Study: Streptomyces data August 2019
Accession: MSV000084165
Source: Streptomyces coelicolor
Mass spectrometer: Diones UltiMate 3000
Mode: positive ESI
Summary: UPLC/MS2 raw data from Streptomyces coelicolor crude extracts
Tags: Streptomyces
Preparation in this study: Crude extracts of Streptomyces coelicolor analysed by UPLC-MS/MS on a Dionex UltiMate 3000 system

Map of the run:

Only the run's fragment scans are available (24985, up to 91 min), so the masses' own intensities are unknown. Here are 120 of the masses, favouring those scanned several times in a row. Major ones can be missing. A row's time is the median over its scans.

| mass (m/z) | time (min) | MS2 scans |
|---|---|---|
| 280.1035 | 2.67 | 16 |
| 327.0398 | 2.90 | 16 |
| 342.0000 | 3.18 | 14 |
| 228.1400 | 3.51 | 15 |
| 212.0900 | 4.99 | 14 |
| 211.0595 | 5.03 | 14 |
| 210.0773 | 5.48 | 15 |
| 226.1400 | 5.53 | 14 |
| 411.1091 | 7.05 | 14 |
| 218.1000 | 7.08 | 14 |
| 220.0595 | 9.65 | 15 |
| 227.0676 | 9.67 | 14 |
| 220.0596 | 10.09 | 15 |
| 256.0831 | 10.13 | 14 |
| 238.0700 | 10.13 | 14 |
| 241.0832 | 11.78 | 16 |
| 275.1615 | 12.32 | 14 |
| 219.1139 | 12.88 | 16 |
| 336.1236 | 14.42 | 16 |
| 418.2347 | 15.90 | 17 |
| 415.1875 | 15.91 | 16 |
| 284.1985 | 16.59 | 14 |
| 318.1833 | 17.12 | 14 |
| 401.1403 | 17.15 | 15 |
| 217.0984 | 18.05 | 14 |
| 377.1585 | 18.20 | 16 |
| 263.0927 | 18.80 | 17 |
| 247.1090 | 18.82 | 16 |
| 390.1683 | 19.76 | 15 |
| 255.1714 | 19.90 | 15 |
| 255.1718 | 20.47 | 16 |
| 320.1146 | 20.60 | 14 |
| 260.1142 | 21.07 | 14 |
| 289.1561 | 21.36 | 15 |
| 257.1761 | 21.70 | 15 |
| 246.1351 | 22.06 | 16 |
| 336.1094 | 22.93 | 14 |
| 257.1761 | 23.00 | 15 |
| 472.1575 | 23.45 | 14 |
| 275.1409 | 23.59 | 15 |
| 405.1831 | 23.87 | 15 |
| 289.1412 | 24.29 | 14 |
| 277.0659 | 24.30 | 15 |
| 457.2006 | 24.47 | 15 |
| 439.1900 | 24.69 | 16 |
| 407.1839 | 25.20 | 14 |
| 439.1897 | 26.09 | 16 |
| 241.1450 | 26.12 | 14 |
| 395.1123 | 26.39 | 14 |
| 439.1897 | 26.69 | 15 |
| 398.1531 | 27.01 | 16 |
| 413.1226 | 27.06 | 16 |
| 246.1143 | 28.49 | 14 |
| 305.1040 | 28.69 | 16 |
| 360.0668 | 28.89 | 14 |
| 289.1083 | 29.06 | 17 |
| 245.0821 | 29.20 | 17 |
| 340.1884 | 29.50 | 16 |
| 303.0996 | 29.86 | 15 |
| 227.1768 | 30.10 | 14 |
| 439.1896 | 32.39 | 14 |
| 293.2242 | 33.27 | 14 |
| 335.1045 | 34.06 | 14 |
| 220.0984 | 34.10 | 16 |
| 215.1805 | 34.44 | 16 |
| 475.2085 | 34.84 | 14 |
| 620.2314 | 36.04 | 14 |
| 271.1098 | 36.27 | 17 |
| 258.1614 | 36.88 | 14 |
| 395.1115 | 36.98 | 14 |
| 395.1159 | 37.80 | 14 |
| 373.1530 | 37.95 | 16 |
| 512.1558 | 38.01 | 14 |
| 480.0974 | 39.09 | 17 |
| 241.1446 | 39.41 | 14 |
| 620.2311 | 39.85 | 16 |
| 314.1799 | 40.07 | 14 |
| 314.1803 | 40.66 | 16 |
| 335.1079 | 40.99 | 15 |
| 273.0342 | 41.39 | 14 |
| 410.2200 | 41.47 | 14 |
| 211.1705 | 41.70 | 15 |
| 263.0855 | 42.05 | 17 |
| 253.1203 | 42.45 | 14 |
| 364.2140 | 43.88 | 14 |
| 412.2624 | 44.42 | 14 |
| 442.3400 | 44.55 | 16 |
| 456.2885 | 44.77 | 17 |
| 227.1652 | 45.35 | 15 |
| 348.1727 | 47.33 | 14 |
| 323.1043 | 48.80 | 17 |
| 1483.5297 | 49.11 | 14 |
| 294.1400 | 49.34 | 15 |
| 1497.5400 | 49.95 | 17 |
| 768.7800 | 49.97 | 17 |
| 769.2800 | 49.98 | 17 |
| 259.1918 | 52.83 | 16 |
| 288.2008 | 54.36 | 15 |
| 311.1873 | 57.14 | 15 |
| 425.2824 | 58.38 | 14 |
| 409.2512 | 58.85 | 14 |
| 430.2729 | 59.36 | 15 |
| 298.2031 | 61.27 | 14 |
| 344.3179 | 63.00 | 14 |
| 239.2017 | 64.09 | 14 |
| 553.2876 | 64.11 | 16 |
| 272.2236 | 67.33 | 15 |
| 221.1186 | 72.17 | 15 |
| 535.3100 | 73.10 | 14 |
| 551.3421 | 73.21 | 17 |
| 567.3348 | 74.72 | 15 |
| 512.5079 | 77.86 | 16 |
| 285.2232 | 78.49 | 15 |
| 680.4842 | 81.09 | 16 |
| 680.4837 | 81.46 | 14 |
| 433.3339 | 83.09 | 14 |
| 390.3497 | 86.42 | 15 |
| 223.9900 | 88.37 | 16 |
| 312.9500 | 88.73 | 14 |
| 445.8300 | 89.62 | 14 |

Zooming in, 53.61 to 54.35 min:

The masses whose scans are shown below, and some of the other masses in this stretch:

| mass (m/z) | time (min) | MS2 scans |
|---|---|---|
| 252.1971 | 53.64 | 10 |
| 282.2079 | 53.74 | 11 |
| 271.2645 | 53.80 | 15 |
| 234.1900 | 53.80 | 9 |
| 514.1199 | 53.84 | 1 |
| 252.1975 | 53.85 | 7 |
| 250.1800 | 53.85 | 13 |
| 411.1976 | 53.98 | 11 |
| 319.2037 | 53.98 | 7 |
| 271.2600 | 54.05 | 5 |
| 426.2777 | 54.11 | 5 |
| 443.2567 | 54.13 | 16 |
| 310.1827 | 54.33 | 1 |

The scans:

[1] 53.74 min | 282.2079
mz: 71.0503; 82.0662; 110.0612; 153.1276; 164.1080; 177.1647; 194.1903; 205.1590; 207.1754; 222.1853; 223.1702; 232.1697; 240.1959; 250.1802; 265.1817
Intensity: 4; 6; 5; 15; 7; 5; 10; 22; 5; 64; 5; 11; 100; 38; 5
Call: The ion is C16H28NO3+. Estimated probability 0.99.
Annotated peaks:
265.1817 C16H25O3+
250.1802 C15H24NO2+
240.1959 C14H26NO2+
232.1697 C15H22NO+
223.1702 C14H23O2+
222.1853 C14H24NO+
207.1754 C14H23O+
205.1590 C14H21O+
194.1903 C13H24N+
177.1647 C13H21+
164.1080 C10H14NO+
153.1276 C10H17O+
110.0612 C6H8NO+
82.0662 C5H8N+
71.0503 C4H7O+

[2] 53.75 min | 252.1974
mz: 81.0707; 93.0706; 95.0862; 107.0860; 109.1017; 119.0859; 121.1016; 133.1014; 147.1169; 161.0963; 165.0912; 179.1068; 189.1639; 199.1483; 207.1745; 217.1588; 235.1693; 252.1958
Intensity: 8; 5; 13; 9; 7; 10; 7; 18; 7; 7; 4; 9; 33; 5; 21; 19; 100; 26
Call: The ion is C15H26NO2+. Estimated probability 1.00.
Annotated peaks:
252.1958 C15H26NO2+ precursor
235.1693 C15H23O2+
217.1588 C15H21O+
207.1745 C14H23O+
199.1483 C15H19+
189.1639 C14H21+
179.1068 C11H15O2+
165.0912 C10H13O2+
147.1169 C11H15+
133.1014 C10H13+
121.1016 C9H13+
119.0859 C9H11+
109.1017 C8H13+
107.0860 C8H11+
95.0862 C7H11+
93.0706 C7H9+
81.0707 C6H9+

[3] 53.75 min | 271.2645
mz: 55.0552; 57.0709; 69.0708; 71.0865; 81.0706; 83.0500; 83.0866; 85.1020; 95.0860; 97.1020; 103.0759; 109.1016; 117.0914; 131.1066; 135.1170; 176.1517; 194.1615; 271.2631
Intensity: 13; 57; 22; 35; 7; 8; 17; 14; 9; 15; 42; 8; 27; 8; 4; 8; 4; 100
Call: Ion C17H35O2+, likely [M+H]+ of C17H34O2; structure open. Estimated probability 0.98. Class: Fatty Acyls.
Annotated peaks:
271.2631 C17H35O2+ precursor
135.1170 C10H15+
131.1066 C7H15O2+
117.0914 C6H13O2+
109.1016 C8H13+
103.0759 C5H11O2+
97.1020 C7H13+
95.0860 C7H11+
85.1020 C6H13+
83.0866 C6H11+
83.0500 C5H7O+
81.0706 C6H9+
71.0865 C5H11+
69.0708 C5H9+
57.0709 C4H9+
55.0552 C4H7+
Candidates for C17H34O2 [M+H]+, with the chance of each:
Methyl hexadecanoate, CCCCCCCCCCCCCCCC(=O)OC, p=38%
other, p=62%

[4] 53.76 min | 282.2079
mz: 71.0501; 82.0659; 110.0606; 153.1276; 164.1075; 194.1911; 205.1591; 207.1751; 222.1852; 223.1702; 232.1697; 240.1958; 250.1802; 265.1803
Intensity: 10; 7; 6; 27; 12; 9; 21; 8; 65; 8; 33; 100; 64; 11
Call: The ion is C16H28NO3+. Estimated probability 0.99.
Annotated peaks:
265.1803 C16H25O3+
250.1802 C15H24NO2+
240.1958 C14H26NO2+
232.1697 C15H22NO+
223.1702 C14H23O2+
222.1852 C14H24NO+
207.1751 C14H23O+
205.1591 C14H21O+
194.1911 C13H24N+
164.1075 C10H14NO+
153.1276 C10H17O+
110.0606 C6H8NO+
82.0659 C5H8N+
71.0501 C4H7O+

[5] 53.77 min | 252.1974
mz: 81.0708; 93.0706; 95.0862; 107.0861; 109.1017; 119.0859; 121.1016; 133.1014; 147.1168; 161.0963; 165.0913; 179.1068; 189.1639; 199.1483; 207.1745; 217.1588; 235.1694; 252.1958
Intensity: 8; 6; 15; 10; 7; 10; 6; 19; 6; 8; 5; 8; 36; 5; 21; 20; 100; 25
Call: The ion is C15H26NO2+. Estimated probability 1.00.
Annotated peaks:
252.1958 C15H26NO2+ precursor
235.1694 C15H23O2+
217.1588 C15H21O+
207.1745 C14H23O+
199.1483 C15H19+
189.1639 C14H21+
179.1068 C11H15O2+
165.0913 C10H13O2+
147.1168 C11H15+
133.1014 C10H13+
121.1016 C9H13+
119.0859 C9H11+
109.1017 C8H13+
107.0861 C8H11+
95.0862 C7H11+
93.0706 C7H9+
81.0708 C6H9+

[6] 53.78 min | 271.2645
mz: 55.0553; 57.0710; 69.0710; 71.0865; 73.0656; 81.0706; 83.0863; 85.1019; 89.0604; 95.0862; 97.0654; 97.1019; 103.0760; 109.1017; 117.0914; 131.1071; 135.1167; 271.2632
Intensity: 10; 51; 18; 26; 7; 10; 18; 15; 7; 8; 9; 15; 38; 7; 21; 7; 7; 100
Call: Ion C17H35O2+, likely [M+H]+ of C17H34O2; structure open. Estimated probability 0.98. Class: Fatty Acyls.
Annotated peaks:
271.2632 C17H35O2+ precursor
135.1167 C10H15+
131.1071 C7H15O2+
117.0914 C6H13O2+
109.1017 C8H13+
103.0760 C5H11O2+
97.1019 C7H13+
97.0654 C6H9O+
95.0862 C7H11+
85.1019 C6H13+
83.0863 C6H11+
81.0706 C6H9+
73.0656 C4H9O+
71.0865 C5H11+
69.0710 C5H9+
57.0710 C4H9+
55.0553 C4H7+
Candidates for C17H34O2 [M+H]+, with the chance of each:
Methyl hexadecanoate, CCCCCCCCCCCCCCCC(=O)OC, p=38%
other, p=62%

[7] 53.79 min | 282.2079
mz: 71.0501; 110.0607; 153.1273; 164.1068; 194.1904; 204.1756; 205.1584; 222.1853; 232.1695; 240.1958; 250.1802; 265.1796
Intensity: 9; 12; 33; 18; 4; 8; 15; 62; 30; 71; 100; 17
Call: The ion is C16H28NO3+. Estimated probability 0.99.
Annotated peaks:
265.1796 C16H25O3+
250.1802 C15H24NO2+
240.1958 C14H26NO2+
232.1695 C15H22NO+
222.1853 C14H24NO+
205.1584 C14H21O+
204.1756 C14H22N+
194.1904 C13H24N+
164.1068 C10H14NO+
153.1273 C10H17O+
110.0607 C6H8NO+
71.0501 C4H7O+

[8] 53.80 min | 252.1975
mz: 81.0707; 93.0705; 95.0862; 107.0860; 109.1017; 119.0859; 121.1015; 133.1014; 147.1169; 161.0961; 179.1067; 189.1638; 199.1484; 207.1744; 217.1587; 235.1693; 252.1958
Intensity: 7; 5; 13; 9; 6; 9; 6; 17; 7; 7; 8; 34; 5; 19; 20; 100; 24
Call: The ion is C15H26NO2+. Estimated probability 1.00.
Annotated peaks:
252.1958 C15H26NO2+ precursor
235.1693 C15H23O2+
217.1587 C15H21O+
207.1744 C14H23O+
199.1484 C15H19+
189.1638 C14H21+
179.1067 C11H15O2+
147.1169 C11H15+
133.1014 C10H13+
121.1015 C9H13+
119.0859 C9H11+
109.1017 C8H13+
107.0860 C8H11+
95.0862 C7H11+
93.0705 C7H9+
81.0707 C6H9+

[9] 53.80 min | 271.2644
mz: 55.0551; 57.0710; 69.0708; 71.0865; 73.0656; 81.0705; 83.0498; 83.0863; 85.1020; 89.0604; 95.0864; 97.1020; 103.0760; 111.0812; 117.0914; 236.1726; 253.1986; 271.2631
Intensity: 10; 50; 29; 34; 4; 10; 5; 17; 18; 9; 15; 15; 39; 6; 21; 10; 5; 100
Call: Ion C17H35O2+, likely [M+H]+ of C17H34O2; structure open. Estimated probability 0.97. Class: Fatty Acyls.
Annotated peaks:
271.2631 C17H35O2+ precursor
117.0914 C6H13O2+
111.0812 C7H11O+
103.0760 C5H11O2+
97.1020 C7H13+
95.0864 C7H11+
85.1020 C6H13+
83.0863 C6H11+
83.0498 C5H7O+
81.0705 C6H9+
73.0656 C4H9O+
71.0865 C5H11+
69.0708 C5H9+
57.0710 C4H9+
55.0551 C4H7+
Candidates for C17H34O2 [M+H]+, with the chance of each:
Methyl hexadecanoate, CCCCCCCCCCCCCCCC(=O)OC, p=38%
other, p=62%

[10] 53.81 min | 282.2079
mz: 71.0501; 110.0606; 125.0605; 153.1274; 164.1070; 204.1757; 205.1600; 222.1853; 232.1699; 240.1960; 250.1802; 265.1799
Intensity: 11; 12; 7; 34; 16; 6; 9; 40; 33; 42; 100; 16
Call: The ion is C16H28NO3+. Estimated probability 0.99.
Annotated peaks:
265.1799 C16H25O3+
250.1802 C15H24NO2+
240.1960 C14H26NO2+
232.1699 C15H22NO+
222.1853 C14H24NO+
205.1600 C14H21O+
204.1757 C14H22N+
164.1070 C10H14NO+
153.1274 C10H17O+
125.0605 C7H9O2+
110.0606 C6H8NO+
71.0501 C4H7O+

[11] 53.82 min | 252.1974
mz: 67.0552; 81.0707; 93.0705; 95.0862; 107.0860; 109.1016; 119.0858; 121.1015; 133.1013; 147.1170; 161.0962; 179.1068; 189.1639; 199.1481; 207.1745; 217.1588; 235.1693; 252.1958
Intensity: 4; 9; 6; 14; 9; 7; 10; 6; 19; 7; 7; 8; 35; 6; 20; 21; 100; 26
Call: The ion is C15H26NO2+. Estimated probability 1.00.
Annotated peaks:
252.1958 C15H26NO2+ precursor
235.1693 C15H23O2+
217.1588 C15H21O+
207.1745 C14H23O+
199.1481 C15H19+
189.1639 C14H21+
179.1068 C11H15O2+
147.1170 C11H15+
133.1013 C10H13+
121.1015 C9H13+
119.0858 C9H11+
109.1016 C8H13+
107.0860 C8H11+
95.0862 C7H11+
93.0705 C7H9+
81.0707 C6H9+
67.0552 C5H7+

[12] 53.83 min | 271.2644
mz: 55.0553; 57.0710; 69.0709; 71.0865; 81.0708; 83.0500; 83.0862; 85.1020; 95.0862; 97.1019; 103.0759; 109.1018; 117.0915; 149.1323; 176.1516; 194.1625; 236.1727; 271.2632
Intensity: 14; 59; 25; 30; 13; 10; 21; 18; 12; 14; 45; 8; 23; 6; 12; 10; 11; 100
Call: Ion C17H35O2+, likely [M+H]+ of C17H34O2; structure open. Estimated probability 0.96. Class: Fatty Acyls.
Annotated peaks:
271.2632 C17H35O2+ precursor
149.1323 C11H17+
117.0915 C6H13O2+
109.1018 C8H13+
103.0759 C5H11O2+
97.1019 C7H13+
95.0862 C7H11+
85.1020 C6H13+
83.0862 C6H11+
83.0500 C5H7O+
81.0708 C6H9+
71.0865 C5H11+
69.0709 C5H9+
57.0710 C4H9+
55.0553 C4H7+
Candidates for C17H34O2 [M+H]+, with the chance of each:
Methyl hexadecanoate, CCCCCCCCCCCCCCCC(=O)OC, p=37%
other, p=63%

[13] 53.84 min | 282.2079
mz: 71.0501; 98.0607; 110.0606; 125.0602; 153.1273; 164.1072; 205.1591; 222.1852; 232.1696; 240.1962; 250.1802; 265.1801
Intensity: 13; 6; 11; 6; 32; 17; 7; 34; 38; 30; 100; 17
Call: The ion is C16H28NO3+. Estimated probability 0.99.
Annotated peaks:
265.1801 C16H25O3+
250.1802 C15H24NO2+
240.1962 C14H26NO2+
232.1696 C15H22NO+
222.1852 C14H24NO+
205.1591 C14H21O+
164.1072 C10H14NO+
153.1273 C10H17O+
125.0602 C7H9O2+
110.0606 C6H8NO+
98.0607 C5H8NO+
71.0501 C4H7O+

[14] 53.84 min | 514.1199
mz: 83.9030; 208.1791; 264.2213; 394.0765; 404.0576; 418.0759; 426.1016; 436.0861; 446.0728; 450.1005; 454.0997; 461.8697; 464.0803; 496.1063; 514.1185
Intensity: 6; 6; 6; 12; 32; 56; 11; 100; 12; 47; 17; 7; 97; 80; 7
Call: Best ion formula, uncertain: C25H24NO9S+. Estimated probability 0.53.
Annotated peaks:
514.1185 C25H24NO9S+ precursor
496.1063 C25H22NO8S+
464.0803 C24H18NO7S+
450.1005 C24H20NO6S+
446.0728 C24H16NO6S+
436.0861 C23H18NO6S+
426.1016 C22H20NO6S+
418.0759 C23H16NO5S+
394.0765 C21H16NO5S+

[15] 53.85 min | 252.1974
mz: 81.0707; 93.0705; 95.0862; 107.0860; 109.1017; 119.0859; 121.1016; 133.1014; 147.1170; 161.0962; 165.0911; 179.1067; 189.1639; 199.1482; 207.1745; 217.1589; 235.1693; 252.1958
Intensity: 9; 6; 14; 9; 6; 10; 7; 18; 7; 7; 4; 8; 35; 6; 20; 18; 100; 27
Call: The ion is C15H26NO2+. Estimated probability 1.00.
Annotated peaks:
252.1958 C15H26NO2+ precursor
235.1693 C15H23O2+
217.1589 C15H21O+
207.1745 C14H23O+
199.1482 C15H19+
189.1639 C14H21+
179.1067 C11H15O2+
165.0911 C10H13O2+
147.1170 C11H15+
133.1014 C10H13+
121.1016 C9H13+
119.0859 C9H11+
109.1017 C8H13+
107.0860 C8H11+
95.0862 C7H11+
93.0705 C7H9+
81.0707 C6H9+

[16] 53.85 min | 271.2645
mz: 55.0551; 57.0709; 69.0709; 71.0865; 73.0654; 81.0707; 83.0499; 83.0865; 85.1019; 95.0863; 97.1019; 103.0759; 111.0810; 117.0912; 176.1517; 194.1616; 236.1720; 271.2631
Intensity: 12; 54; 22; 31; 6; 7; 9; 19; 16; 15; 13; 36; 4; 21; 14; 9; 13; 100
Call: Ion C17H35O2+, likely [M+H]+ of C17H34O2; structure open. Estimated probability 0.96. Class: Fatty Acyls.
Annotated peaks:
271.2631 C17H35O2+ precursor
117.0912 C6H13O2+
111.0810 C7H11O+
103.0759 C5H11O2+
97.1019 C7H13+
95.0863 C7H11+
85.1019 C6H13+
83.0865 C6H11+
83.0499 C5H7O+
81.0707 C6H9+
73.0654 C4H9O+
71.0865 C5H11+
69.0709 C5H9+
57.0709 C4H9+
55.0551 C4H7+
Candidates for C17H34O2 [M+H]+, with the chance of each:
Methyl hexadecanoate, CCCCCCCCCCCCCCCC(=O)OC, p=37%
other, p=63%

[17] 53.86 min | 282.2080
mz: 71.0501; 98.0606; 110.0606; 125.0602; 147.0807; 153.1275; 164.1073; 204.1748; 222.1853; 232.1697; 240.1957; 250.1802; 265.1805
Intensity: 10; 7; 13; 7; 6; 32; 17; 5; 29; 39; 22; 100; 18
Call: The ion is C16H28NO3+. Estimated probability 0.99.
Annotated peaks:
265.1805 C16H25O3+
250.1802 C15H24NO2+
240.1957 C14H26NO2+
232.1697 C15H22NO+
222.1853 C14H24NO+
204.1748 C14H22N+
164.1073 C10H14NO+
153.1275 C10H17O+
147.0807 C10H11O+
125.0602 C7H9O2+
110.0606 C6H8NO+
98.0606 C5H8NO+
71.0501 C4H7O+

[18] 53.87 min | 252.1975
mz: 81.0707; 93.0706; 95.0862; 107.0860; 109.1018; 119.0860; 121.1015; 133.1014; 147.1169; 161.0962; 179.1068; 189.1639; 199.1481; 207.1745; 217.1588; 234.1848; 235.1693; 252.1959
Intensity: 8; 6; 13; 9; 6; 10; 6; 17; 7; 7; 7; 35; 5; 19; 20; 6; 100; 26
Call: The ion is C15H26NO2+. Estimated probability 1.00.
Annotated peaks:
252.1959 C15H26NO2+ precursor
235.1693 C15H23O2+
234.1848 C15H24NO+
217.1588 C15H21O+
207.1745 C14H23O+
199.1481 C15H19+
189.1639 C14H21+
179.1068 C11H15O2+
147.1169 C11H15+
133.1014 C10H13+
121.1015 C9H13+
119.0860 C9H11+
109.1018 C8H13+
107.0860 C8H11+
95.0862 C7H11+
93.0706 C7H9+
81.0707 C6H9+

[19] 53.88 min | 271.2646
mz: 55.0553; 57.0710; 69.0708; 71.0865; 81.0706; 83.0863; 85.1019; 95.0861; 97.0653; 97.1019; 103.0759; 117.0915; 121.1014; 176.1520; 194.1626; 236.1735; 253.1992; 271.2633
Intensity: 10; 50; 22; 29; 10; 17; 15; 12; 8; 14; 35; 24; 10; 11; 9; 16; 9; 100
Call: Ion C17H35O2+, likely [M+H]+ of C17H34O2; structure open. Estimated probability 0.96. Class: Fatty Acyls.
Annotated peaks:
271.2633 C17H35O2+ precursor
121.1014 C9H13+
117.0915 C6H13O2+
103.0759 C5H11O2+
97.1019 C7H13+
97.0653 C6H9O+
95.0861 C7H11+
85.1019 C6H13+
83.0863 C6H11+
81.0706 C6H9+
71.0865 C5H11+
69.0708 C5H9+
57.0710 C4H9+
55.0553 C4H7+
Candidates for C17H34O2 [M+H]+, with the chance of each:
Methyl hexadecanoate, CCCCCCCCCCCCCCCC(=O)OC, p=37%
other, p=63%

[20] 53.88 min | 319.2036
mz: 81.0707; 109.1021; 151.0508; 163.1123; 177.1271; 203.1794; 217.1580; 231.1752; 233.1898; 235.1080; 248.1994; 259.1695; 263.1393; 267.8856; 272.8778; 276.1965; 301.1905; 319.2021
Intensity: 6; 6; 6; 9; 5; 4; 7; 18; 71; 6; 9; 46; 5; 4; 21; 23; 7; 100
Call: Ion C18H27N2O3+, likely [M+H]+ of C18H26N2O3; structure open. Estimated probability 0.83.
Annotated peaks:
319.2021 C18H27N2O3+ precursor
301.1905 C18H25N2O2+
276.1965 C17H26NO2+
263.1393 C14H19N2O3+
259.1695 C17H23O2+
235.1080 C12H15N2O3+
233.1898 C16H25O+
231.1752 C16H23O+
203.1794 C15H23+
177.1271 C12H17O+
163.1123 C11H15O+
151.0508 C7H7N2O2+
109.1021 C8H13+
81.0707 C6H9+

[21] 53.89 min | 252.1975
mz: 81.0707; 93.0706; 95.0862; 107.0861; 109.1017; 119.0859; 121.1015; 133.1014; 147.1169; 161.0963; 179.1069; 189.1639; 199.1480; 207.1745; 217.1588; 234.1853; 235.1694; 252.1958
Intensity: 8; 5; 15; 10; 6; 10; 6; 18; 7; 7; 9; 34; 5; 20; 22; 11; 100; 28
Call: The ion is C15H26NO2+. Estimated probability 1.00.
Annotated peaks:
252.1958 C15H26NO2+ precursor
235.1694 C15H23O2+
234.1853 C15H24NO+
217.1588 C15H21O+
207.1745 C14H23O+
199.1480 C15H19+
189.1639 C14H21+
179.1069 C11H15O2+
147.1169 C11H15+
133.1014 C10H13+
121.1015 C9H13+
119.0859 C9H11+
109.1017 C8H13+
107.0861 C8H11+
95.0862 C7H11+
93.0706 C7H9+
81.0707 C6H9+

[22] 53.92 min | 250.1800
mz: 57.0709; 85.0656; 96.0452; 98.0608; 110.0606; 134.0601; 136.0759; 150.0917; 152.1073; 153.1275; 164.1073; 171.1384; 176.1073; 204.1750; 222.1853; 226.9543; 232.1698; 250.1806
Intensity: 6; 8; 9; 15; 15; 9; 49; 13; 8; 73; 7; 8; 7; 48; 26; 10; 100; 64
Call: Ion C15H24NO2+, likely [M+H]+ of C15H23NO2; structure open. Estimated probability 0.73.
Annotated peaks:
250.1806 C15H24NO2+ precursor
232.1698 C15H22NO+
222.1853 C14H24NO+
204.1750 C14H22N+
176.1073 C11H14NO+
171.1384 C10H19O2+
164.1073 C10H14NO+
153.1275 C10H17O+
152.1073 C9H14NO+
150.0917 C9H12NO+
136.0759 C8H10NO+
134.0601 C8H8NO+
110.0606 C6H8NO+
98.0608 C5H8NO+
96.0452 C5H6NO+
85.0656 C5H9O+
57.0709 C4H9+
Candidates for C15H23NO2 [M+H]+, with the chance of each:
4-(4,8-dimethyl-6-oxonon-4-enyl)-1,2-dihydropyrrol-5-one, CC(=CC(=O)CC(C)C)CCCC1=CCNC1=O, p=18%
CCCCCC(O)C=CCNc1ccc(O)cc1, p=18%
other, p=64%

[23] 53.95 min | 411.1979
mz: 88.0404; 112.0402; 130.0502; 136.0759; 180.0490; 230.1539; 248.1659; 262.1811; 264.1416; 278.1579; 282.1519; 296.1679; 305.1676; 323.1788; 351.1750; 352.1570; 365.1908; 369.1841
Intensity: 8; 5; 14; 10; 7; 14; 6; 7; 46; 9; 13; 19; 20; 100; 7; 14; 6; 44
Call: Ion C20H31N2O5S+, likely [M+H]+ of C20H30N2O5S; structure open. Estimated probability 0.76. Class: Carboxylic acids and derivatives.
Annotated peaks:
369.1841 C18H29N2O4S+
365.1908 C19H29N2O3S+
352.1570 C18H26NO4S+
351.1750 C18H27N2O3S+
323.1788 C17H27N2O2S+
305.1676 C17H25N2OS+
296.1679 C16H26NO2S+
282.1519 C15H24NO2S+
278.1579 C16H24NOS+
264.1416 C15H22NOS+
262.1811 C16H24NO2+
248.1659 C15H22NO2+
230.1539 C15H20NO+
180.0490 C9H10NOS+
136.0759 C8H10NO+
130.0502 C5H8NO3+
112.0402 C5H6NO2+
88.0404 C3H6NO2+

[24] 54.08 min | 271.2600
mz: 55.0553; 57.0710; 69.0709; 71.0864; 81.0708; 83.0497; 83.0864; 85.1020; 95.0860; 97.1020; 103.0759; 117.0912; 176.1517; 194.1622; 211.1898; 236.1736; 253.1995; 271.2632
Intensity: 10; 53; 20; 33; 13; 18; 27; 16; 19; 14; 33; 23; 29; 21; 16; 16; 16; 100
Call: Fragments with one fitting formula: 71.0864 C5H11+, 69.0709 C5H9+, 57.0710 C4H9+, 55.0553 C4H7+.

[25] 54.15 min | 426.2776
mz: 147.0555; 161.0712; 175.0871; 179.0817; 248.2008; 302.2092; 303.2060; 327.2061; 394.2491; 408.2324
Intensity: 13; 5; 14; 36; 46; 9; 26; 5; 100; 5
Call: Ion C25H36N3O3+, likely [M+H]+ of C25H35N3O3; structure open. Estimated probability 0.86.
Annotated peaks:
394.2491 C24H32N3O2+
327.2061 C20H27N2O2+
303.2060 C18H27N2O2+
248.2008 C16H26NO+
179.0817 C9H11N2O2+
175.0871 C10H11N2O+
161.0712 C9H9N2O+
147.0555 C8H7N2O+

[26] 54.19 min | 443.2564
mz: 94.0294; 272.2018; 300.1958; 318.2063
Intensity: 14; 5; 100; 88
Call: The ion is C25H35N2O5+. Estimated probability 1.00.
Annotated peaks:
318.2063 C19H28NO3+
300.1958 C19H26NO2+
272.2018 C18H26NO+
94.0294 C5H4NO+

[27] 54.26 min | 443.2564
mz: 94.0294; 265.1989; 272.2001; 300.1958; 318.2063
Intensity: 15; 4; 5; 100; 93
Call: The ion is C25H35N2O5+. Estimated probability 1.00.
Annotated peaks:
318.2063 C19H28NO3+
300.1958 C19H26NO2+
272.2001 C18H26NO+
94.0294 C5H4NO+

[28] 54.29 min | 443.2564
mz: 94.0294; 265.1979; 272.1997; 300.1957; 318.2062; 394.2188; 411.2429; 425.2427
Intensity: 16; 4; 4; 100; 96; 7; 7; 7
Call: The ion is C25H35N2O5+. Estimated probability 1.00.
Annotated peaks:
425.2427 C25H33N2O4+
318.2062 C19H28NO3+
300.1957 C19H26NO2+
94.0294 C5H4NO+

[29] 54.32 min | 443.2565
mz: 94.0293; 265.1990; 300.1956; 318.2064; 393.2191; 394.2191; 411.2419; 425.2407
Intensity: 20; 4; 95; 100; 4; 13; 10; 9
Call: The ion is C25H35N2O5+. Estimated probability 1.00.
Annotated peaks:
393.2191 C24H29N2O3+
318.2064 C19H28NO3+
300.1956 C19H26NO2+
94.0293 C5H4NO+

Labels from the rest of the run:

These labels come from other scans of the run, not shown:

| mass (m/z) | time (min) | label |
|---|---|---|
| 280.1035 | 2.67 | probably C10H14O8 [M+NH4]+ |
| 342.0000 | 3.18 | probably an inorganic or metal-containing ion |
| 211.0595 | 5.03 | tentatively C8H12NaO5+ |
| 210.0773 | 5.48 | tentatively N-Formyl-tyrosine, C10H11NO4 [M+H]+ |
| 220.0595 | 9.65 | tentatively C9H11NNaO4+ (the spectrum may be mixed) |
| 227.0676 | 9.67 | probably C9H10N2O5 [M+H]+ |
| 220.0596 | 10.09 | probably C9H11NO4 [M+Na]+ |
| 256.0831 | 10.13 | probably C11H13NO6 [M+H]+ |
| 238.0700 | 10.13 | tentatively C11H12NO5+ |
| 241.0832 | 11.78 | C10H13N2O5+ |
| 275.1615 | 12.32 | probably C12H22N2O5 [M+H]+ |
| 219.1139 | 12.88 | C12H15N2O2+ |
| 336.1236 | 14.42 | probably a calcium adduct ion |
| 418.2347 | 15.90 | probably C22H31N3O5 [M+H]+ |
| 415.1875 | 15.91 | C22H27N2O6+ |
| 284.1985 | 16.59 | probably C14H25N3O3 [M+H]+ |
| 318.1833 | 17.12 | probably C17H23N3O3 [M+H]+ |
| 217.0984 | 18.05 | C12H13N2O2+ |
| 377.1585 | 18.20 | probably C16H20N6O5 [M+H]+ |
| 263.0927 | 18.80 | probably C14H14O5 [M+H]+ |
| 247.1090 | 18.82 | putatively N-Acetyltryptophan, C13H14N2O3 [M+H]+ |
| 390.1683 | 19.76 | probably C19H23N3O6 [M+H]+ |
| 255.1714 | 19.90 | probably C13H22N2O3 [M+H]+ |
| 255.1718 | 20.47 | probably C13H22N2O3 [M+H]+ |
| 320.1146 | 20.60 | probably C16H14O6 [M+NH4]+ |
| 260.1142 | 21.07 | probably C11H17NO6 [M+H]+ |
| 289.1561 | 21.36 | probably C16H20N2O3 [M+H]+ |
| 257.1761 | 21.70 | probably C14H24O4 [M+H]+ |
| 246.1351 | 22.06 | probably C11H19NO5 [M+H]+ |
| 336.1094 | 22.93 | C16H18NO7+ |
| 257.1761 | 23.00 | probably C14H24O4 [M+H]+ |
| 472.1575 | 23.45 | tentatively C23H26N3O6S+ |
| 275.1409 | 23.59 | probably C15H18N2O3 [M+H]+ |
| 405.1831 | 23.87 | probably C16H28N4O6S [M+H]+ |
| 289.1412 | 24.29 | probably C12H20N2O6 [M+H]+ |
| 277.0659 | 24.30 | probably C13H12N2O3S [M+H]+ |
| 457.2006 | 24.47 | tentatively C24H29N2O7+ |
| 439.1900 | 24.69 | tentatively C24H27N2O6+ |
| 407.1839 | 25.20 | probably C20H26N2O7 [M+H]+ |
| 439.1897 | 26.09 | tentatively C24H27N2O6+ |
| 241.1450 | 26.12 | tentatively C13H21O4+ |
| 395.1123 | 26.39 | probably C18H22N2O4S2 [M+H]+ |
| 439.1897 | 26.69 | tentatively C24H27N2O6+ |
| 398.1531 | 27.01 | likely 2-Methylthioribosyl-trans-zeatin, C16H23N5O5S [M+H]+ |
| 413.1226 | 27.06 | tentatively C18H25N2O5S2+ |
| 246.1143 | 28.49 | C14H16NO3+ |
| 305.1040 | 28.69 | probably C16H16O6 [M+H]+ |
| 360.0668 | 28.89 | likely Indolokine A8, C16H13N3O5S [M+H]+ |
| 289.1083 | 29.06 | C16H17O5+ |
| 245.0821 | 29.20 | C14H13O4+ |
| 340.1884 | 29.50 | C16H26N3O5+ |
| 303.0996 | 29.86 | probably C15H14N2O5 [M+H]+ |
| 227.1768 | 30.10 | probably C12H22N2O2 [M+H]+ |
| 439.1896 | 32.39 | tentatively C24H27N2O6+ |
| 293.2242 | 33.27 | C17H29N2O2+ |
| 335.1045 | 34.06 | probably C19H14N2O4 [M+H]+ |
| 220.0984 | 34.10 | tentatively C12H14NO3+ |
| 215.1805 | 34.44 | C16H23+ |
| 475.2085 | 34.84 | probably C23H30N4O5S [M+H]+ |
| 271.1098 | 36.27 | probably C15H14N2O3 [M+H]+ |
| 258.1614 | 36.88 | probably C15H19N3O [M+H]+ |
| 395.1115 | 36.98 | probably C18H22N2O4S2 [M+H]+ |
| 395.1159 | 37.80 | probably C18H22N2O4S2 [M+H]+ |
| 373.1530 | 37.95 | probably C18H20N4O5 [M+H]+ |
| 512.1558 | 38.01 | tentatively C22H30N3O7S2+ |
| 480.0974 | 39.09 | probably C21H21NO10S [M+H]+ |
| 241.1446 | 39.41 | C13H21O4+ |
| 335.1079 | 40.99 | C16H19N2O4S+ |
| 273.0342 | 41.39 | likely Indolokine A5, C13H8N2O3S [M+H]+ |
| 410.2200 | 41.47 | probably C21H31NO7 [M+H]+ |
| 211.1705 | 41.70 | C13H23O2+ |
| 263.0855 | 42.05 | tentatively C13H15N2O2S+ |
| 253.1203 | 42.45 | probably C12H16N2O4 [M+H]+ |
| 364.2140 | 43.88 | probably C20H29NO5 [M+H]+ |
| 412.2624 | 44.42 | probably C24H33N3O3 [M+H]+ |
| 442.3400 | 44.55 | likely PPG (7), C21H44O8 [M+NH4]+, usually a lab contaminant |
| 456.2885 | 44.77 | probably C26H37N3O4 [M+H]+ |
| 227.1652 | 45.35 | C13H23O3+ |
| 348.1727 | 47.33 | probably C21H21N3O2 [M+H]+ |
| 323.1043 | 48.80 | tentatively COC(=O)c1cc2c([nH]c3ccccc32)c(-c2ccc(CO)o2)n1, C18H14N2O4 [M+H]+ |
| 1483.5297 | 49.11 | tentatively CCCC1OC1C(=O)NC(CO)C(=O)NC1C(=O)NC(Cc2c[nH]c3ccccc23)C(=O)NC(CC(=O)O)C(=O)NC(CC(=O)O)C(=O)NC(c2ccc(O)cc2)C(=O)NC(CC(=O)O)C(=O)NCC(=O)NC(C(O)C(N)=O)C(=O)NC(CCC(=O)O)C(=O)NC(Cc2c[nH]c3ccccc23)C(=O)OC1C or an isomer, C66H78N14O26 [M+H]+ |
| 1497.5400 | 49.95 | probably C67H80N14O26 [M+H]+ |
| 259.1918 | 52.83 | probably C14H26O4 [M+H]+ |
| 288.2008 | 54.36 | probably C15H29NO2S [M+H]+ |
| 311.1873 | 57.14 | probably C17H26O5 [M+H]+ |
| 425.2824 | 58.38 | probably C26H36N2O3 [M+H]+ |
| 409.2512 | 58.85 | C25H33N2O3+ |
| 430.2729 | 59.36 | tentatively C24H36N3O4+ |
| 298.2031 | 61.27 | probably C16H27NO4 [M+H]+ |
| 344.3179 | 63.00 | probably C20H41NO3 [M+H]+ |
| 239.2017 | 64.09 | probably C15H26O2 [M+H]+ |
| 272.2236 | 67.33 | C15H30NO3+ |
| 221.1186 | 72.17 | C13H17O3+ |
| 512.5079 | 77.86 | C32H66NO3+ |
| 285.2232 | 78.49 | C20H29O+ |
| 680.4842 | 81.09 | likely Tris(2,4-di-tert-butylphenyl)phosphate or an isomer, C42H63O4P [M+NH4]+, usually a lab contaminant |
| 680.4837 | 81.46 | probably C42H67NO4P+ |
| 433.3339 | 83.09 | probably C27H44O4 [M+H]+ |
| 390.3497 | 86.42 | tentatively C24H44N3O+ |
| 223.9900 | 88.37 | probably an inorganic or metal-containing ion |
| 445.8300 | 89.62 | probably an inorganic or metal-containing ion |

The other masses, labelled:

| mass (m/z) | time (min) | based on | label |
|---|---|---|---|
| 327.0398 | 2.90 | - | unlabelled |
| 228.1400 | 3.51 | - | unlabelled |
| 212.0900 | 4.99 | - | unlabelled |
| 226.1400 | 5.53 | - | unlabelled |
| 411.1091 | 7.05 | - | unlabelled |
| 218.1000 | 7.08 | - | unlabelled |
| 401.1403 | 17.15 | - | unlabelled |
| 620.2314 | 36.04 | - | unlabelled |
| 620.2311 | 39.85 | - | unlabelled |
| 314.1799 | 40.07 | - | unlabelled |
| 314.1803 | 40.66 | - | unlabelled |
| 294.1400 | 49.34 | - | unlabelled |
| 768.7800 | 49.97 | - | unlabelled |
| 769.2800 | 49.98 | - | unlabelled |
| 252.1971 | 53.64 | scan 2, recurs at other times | C15H26NO2+ (perhaps background, or a peak's tail) |
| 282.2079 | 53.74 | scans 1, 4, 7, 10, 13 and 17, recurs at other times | C16H28NO3+ (perhaps background, or a peak's tail) |
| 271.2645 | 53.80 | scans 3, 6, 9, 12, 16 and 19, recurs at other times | probably C17H34O2 [M+H]+ (perhaps background, or a peak's tail) |
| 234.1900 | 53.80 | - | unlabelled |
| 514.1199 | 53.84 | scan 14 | tentatively C25H24NO9S+ |
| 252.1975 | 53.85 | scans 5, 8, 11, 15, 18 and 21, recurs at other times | C15H26NO2+ (perhaps background, or a peak's tail) |
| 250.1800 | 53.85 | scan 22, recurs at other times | probably C15H23NO2 [M+H]+ (perhaps background, or a peak's tail) |
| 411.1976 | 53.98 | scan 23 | probably C20H30N2O5S [M+H]+ |
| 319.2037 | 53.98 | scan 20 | probably C18H26N2O3 [M+H]+ |
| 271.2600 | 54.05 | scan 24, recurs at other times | unlabelled (perhaps background, or a peak's tail) |
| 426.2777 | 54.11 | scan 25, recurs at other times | probably C25H35N3O3 [M+H]+ (perhaps background, or a peak's tail) |
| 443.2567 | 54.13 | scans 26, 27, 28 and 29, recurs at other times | C25H35N2O5+ (perhaps background, or a peak's tail) |
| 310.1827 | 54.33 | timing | probably [M+Na]+ of the molecule that gives 288.2008 (C15H29NO2S) |
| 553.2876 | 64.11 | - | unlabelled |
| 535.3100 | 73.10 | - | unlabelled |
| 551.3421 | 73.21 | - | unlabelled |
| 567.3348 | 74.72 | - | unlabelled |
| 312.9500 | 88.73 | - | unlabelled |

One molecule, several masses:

- At 54.36 min, 2 masses probably come from one molecule, C15H29NO2S: 288.2008 [M+H]+ and 310.1827 [M+Na]+.